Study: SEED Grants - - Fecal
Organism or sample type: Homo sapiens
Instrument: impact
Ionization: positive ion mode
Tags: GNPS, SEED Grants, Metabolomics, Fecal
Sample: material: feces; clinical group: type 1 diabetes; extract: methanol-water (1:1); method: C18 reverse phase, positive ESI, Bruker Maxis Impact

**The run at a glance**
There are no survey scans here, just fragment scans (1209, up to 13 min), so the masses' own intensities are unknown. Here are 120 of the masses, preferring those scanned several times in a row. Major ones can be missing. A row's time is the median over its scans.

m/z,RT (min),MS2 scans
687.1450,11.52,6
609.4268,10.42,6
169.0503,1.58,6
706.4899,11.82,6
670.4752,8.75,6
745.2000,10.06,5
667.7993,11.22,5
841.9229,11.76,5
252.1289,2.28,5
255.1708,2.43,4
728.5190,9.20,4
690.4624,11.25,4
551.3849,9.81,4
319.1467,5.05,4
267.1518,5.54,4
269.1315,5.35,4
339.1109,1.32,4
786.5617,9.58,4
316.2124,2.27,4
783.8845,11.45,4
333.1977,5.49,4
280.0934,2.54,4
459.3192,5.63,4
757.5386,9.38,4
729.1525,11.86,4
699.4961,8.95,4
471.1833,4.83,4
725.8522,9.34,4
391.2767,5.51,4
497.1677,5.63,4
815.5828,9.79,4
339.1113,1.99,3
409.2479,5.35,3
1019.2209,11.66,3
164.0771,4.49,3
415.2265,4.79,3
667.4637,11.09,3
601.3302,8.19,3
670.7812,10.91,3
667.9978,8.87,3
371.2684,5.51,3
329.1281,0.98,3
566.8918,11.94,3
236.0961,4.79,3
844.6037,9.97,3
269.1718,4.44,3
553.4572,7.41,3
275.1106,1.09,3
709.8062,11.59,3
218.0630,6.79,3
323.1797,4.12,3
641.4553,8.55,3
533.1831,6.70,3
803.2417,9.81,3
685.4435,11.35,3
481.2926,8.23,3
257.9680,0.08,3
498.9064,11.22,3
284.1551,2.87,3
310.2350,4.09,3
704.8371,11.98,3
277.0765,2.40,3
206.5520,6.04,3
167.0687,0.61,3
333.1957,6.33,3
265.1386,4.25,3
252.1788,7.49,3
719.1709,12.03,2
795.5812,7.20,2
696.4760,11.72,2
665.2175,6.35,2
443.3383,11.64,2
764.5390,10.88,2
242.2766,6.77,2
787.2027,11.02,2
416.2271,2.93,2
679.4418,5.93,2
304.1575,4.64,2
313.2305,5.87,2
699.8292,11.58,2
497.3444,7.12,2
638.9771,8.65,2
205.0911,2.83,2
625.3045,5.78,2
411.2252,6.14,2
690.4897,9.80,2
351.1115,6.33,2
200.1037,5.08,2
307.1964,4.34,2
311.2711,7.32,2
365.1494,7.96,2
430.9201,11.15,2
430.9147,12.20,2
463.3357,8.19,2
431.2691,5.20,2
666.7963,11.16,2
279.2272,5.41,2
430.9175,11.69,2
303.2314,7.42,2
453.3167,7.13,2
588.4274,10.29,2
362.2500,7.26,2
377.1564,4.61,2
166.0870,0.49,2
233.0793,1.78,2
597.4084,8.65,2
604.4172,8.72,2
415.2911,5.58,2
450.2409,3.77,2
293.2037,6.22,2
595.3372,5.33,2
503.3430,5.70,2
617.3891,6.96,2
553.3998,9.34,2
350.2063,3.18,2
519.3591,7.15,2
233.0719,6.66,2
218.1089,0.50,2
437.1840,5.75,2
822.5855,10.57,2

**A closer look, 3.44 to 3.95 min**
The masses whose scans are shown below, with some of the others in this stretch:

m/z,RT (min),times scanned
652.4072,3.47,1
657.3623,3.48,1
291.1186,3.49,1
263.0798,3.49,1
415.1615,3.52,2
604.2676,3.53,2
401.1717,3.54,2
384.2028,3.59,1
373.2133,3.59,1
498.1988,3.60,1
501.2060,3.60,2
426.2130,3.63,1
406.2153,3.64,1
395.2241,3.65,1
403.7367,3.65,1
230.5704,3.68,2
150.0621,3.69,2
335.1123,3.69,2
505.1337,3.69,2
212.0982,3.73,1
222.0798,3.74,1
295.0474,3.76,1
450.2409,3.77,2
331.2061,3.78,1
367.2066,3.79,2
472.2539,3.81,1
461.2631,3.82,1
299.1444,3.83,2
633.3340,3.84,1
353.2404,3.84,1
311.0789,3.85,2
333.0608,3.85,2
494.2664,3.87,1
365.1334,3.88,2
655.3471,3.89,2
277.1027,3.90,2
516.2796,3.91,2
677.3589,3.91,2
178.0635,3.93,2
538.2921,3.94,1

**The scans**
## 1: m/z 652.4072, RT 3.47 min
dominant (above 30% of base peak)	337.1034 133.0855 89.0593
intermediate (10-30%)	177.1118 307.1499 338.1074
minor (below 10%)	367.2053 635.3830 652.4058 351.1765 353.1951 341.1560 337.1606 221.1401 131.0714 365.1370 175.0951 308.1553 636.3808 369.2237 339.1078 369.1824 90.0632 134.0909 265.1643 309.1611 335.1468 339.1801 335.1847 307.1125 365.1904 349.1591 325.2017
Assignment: Ion formula C28H62NO15+; adduct and structure open. Confidence 0.98.
Annotated peaks: 652.4058: C28H62NO15+ (precursor) | 635.3830: C28H59O15+ | 353.1951: C19H29O6+ | 307.1499: C24H19+ | 177.1118: C8H17O4+ | 133.0855: C6H13O3+ | 89.0593: C4H9O2+

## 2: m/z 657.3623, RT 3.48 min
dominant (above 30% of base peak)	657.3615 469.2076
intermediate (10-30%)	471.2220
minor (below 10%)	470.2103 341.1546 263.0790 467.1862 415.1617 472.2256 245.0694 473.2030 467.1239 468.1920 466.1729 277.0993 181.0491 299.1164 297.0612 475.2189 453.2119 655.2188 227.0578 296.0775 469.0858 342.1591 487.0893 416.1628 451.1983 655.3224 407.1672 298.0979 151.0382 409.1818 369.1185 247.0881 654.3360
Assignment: Ion formula probably C28H58NaO15+. This ion alone may not settle the call.

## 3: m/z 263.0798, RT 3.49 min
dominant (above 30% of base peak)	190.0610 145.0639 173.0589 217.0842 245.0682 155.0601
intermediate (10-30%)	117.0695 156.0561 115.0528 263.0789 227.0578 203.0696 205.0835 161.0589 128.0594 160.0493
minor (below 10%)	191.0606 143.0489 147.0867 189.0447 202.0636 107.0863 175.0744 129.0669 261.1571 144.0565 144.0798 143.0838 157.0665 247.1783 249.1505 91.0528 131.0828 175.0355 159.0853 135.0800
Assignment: Mass differences fit H2O to 245.0682, 2 H2O to 227.0578. Formula candidates: C9H16N2O5P+, score 0.53. Top candidate: [M+H]+ of C9H15N2O5P. Under C9H16N2O5P+: assigned ions: 245.0682 C9H14N2O4P+, 227.0578 C9H12N2O3P+, 202.0636 C8H13NO3P+, 191.0606 C6H12N2O3P+, 190.0610 C7H13NO3P+, 189.0447 C6H10N2O3P+, 155.0601 C3H12N2O3P+, 143.0489 C3H12O4P+, 135.0800 C9H11O+, 131.0828 C5H11N2O2+, 129.0669 C5H9N2O2+, 117.0695 C9H9+, 115.0528 C9H7+, 107.0863 C8H11+, 91.0528 C7H7+. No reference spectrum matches.

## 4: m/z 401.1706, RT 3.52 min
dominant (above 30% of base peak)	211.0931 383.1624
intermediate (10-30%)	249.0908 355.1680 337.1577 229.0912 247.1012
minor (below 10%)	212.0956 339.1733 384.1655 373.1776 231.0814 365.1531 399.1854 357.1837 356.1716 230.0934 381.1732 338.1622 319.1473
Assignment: Mass differences fit H2O to 383.1624, CH2O2 to 355.1680, CH2O2 + H2O to 337.1577. No formula scored well. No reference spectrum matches.

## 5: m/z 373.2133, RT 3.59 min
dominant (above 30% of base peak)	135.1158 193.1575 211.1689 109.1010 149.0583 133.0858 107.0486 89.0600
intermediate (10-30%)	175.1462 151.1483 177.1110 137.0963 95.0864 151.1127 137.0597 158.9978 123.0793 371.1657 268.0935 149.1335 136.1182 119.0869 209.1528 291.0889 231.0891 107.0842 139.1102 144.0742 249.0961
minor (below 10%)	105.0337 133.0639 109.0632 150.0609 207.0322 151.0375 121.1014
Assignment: Low-mass fragments fit 149.1335 C11H17+, 95.0864 C7H11+, 89.0600 C4H9O2+. Possible markers: 89.0600 (polyethylene glycol unit). No formula scored well. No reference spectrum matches.

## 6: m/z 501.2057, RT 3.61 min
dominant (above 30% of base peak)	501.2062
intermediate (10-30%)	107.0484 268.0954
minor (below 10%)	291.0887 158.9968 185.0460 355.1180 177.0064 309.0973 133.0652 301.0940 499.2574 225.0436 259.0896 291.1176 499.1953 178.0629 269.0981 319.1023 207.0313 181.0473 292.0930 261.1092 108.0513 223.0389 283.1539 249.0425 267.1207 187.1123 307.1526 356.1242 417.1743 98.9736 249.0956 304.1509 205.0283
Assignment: C25H34NaO9+; most likely C25H34O9 as [M+Na]+. No structure assigned. Confidence 0.85.
Annotated peaks: 501.2062: C25H34NaO9+ (precursor) | 355.1180: C18H20NaO6+ | 301.0940: C13H17O8+ | 291.1176: C14H20NaO5+ | 291.0887: C15H15O6+ | 261.1092: C13H18NaO4+ | 249.0425: C12H9O6+ | 207.0313: C10H7O5+ | 187.1123: C13H15O+ | 185.0460: C8H9O5+ | 181.0473: C7H10NaO4+ | 133.0652: C9H9O+
Ranked candidates for C25H34O9 [M+Na]+: 51% OCC1OC(OC(CCc2ccc(O)cc2)CC(O)CCc2ccc(O)cc2)C(O)C(O)C1O | 49% not listed

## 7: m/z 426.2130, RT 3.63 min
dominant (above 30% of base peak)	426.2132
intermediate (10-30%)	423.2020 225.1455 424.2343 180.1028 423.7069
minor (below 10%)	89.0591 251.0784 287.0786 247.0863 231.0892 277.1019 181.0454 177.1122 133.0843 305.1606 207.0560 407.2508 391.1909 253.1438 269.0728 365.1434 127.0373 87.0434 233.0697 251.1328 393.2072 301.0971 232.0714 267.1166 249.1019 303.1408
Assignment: Low-mass fragments fit 89.0591 C4H9O2+, 87.0434 C4H7O2+. Possible markers: 89.0591 (polyethylene glycol unit). No formula scored well. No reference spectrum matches.

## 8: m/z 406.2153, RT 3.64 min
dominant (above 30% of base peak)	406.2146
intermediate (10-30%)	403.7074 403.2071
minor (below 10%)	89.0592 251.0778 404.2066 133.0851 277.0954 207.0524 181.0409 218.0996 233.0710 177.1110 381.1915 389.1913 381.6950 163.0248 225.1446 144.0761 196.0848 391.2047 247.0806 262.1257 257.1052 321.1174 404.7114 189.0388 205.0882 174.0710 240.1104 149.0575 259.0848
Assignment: Mass differences fit NH3 to 389.1913. Low-mass fragments fit 89.0592 C4H9O2+. Possible markers: 89.0592 (polyethylene glycol unit). No formula scored well. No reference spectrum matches.

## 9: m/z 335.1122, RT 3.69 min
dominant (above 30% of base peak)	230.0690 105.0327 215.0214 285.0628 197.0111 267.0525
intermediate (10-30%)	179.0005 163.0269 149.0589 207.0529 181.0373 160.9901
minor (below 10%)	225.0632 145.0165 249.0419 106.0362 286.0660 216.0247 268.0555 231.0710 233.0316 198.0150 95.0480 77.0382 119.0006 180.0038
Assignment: Likely metal adduct ion. Confidence 0.52.

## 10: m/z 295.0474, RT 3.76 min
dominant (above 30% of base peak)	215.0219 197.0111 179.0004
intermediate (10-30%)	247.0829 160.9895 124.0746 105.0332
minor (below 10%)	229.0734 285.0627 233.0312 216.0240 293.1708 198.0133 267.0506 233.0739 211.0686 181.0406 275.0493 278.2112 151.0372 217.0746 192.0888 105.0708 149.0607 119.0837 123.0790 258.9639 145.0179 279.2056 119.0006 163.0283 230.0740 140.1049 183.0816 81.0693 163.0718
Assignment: Likely metal adduct ion. Confidence 0.59.

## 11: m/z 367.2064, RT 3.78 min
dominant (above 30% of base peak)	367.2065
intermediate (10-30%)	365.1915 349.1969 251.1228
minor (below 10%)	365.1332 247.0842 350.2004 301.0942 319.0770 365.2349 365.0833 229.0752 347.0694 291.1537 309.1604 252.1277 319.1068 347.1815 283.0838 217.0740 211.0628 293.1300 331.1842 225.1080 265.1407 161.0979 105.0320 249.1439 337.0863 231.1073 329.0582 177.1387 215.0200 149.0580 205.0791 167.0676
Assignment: Ion formula probably C18H32NaO6+. A better scan would help confirm this.

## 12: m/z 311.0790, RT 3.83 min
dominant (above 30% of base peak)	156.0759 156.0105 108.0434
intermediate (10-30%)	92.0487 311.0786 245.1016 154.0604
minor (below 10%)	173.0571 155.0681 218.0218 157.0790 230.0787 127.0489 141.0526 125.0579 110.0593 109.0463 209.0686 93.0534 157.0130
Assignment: Neutral formula C12H14N4O4S ([M+H]+); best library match Sulfadimethoxine, SMILES N(c1cc(OC)nc(OC)n1)S(=O)(=O)c1ccc(N)cc1. Could also be Sulfadoxine (COc1ncnc(NS(=O)(=O)c2ccc(N)cc2)c1OC).
Annotated peaks: 311.0786: C12H15N4O4S+ (precursor) | 245.1016: C12H13N4O2+ | 173.0571: C6H9N2O4+ | 156.0759: C6H10N3O2+ | 154.0604: C6H8N3O2+ | 127.0489: C5H7N2O2+ | 110.0593: C6H8NO+ | 92.0487: C6H6N+

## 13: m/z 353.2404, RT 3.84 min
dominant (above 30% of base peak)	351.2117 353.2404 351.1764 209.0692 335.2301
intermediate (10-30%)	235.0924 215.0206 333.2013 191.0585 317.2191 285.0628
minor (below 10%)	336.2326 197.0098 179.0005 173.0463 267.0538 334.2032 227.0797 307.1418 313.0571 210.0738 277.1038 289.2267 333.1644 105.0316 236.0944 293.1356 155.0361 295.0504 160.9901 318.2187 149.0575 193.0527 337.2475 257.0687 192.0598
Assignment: Ion formula probably C19H33N2O4+. A better scan would help confirm this. Some main peaks are unassigned, so the spectrum may be mixed.

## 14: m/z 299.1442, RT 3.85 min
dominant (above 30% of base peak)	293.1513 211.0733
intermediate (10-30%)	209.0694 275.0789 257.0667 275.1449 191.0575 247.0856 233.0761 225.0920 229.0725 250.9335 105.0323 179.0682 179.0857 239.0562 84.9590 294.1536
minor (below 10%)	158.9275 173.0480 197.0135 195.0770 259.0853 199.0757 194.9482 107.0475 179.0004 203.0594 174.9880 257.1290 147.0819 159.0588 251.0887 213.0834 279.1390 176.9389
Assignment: Likely metal adduct ion. Confidence 0.53.

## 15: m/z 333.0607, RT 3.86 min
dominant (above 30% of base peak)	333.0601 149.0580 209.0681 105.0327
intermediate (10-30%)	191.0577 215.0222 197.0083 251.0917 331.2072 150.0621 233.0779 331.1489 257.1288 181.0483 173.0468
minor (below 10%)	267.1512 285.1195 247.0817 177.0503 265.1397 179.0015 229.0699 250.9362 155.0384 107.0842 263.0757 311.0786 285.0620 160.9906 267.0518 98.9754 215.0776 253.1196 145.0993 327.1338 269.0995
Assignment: Appears at about the same time as scan 12, and together they fit one molecule, C12H14N4O4S, as [M+H]+ there and [M+Na]+ here. Likely Sulfadimethoxine, COc1cc(NS(=O)(=O)c2ccc(N)cc2)nc(OC)n1 (C12H14N4O4S, [M+Na]+). This ion alone may not settle the call. Confidence 0.73.
Annotated peaks: 333.0601: C12H14N4NaO4S+ (precursor) | 269.0995: C12H14N4NaO2+ | 251.0917: C12H12N4NaO+ | 177.0503: C9H9N2S+ | 149.0580: C7H10NaO2+ | 98.9754: H3O4S+

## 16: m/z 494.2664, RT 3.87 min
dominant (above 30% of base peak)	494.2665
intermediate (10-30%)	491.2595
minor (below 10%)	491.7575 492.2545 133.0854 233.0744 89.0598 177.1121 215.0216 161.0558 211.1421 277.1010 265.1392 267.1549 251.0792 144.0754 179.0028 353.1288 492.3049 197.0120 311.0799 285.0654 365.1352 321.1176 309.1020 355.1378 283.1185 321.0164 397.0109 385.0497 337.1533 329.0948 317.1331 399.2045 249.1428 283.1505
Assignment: Low-mass fragments fit 144.0754 C5H10N3O2+, 89.0598 C4H9O2+. Possible markers: 89.0598 (polyethylene glycol unit). No formula scored well. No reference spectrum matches.

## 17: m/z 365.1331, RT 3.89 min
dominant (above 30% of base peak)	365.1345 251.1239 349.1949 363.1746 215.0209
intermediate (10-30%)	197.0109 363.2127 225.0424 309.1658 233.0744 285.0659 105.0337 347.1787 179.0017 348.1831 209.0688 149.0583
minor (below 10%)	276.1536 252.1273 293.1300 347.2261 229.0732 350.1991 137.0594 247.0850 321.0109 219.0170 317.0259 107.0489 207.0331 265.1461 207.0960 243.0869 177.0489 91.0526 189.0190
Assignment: Ion formula probably C20H22NaO5+. This ion alone may not settle the call.

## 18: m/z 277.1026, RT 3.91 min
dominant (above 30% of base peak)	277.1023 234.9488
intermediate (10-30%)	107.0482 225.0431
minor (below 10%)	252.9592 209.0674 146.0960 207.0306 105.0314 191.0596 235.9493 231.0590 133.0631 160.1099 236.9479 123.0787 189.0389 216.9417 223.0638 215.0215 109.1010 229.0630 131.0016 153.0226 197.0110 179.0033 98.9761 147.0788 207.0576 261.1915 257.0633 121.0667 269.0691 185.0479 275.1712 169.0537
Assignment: Likely inorganic or metal-containing ion. A better scan would help confirm this. Confidence 0.73.

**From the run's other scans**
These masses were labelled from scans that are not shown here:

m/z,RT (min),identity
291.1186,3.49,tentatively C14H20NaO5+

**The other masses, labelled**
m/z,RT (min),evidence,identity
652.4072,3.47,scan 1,C28H62NO15+
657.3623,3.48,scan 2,tentatively C28H58NaO15+
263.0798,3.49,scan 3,unassigned
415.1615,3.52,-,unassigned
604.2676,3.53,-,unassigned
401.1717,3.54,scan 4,unassigned
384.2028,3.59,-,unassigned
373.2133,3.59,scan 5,unassigned
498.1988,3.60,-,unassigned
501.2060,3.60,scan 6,probably C25H34O9 [M+Na]+
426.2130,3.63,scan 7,unassigned
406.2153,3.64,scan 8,unassigned
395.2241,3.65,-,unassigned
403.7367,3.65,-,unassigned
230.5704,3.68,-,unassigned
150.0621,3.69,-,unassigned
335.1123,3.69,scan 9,probably a metal adduct ion
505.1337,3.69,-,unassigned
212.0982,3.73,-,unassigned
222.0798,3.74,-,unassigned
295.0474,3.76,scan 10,probably a metal adduct ion
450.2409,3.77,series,"probably an ethoxylated polymer, one of a series 44.026 Da apart in neutral mass"
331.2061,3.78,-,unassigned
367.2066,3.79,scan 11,tentatively C18H32NaO6+
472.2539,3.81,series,"probably an ethoxylated polymer, one of a series 44.026 Da apart in neutral mass"
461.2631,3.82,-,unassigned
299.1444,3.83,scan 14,probably a metal adduct ion
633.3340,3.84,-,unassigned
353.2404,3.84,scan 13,tentatively C19H33N2O4+ (the spectrum may be mixed)
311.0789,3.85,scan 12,"putatively Sulfadimethoxine or an isomer, C12H14N4O4S [M+H]+, often an added standard"
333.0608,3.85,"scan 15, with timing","probably [M+Na]+ of the molecule that gives 311.0789 (putatively Sulfadimethoxine or an isomer), often an added standard"
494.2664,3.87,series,"probably an ethoxylated polymer, one of a series 44.026 Da apart in neutral mass"
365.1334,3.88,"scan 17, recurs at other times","tentatively C20H22NaO5+ (perhaps background, or a peak's tail)"
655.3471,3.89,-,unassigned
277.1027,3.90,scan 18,probably an inorganic or metal-containing ion
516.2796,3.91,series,"probably an ethoxylated polymer, one of a series 44.026 Da apart in neutral mass"
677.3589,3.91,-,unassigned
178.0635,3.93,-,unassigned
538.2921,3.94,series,"probably an ethoxylated polymer, one of a series 44.026 Da apart in neutral mass"

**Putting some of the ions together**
- At 3.85 min, 2 masses probably come from one molecule, putatively Sulfadimethoxine or an isomer (C12H14N4O4S), often an added standard: 311.0789 [M+H]+ and 333.0608 [M+Na]+.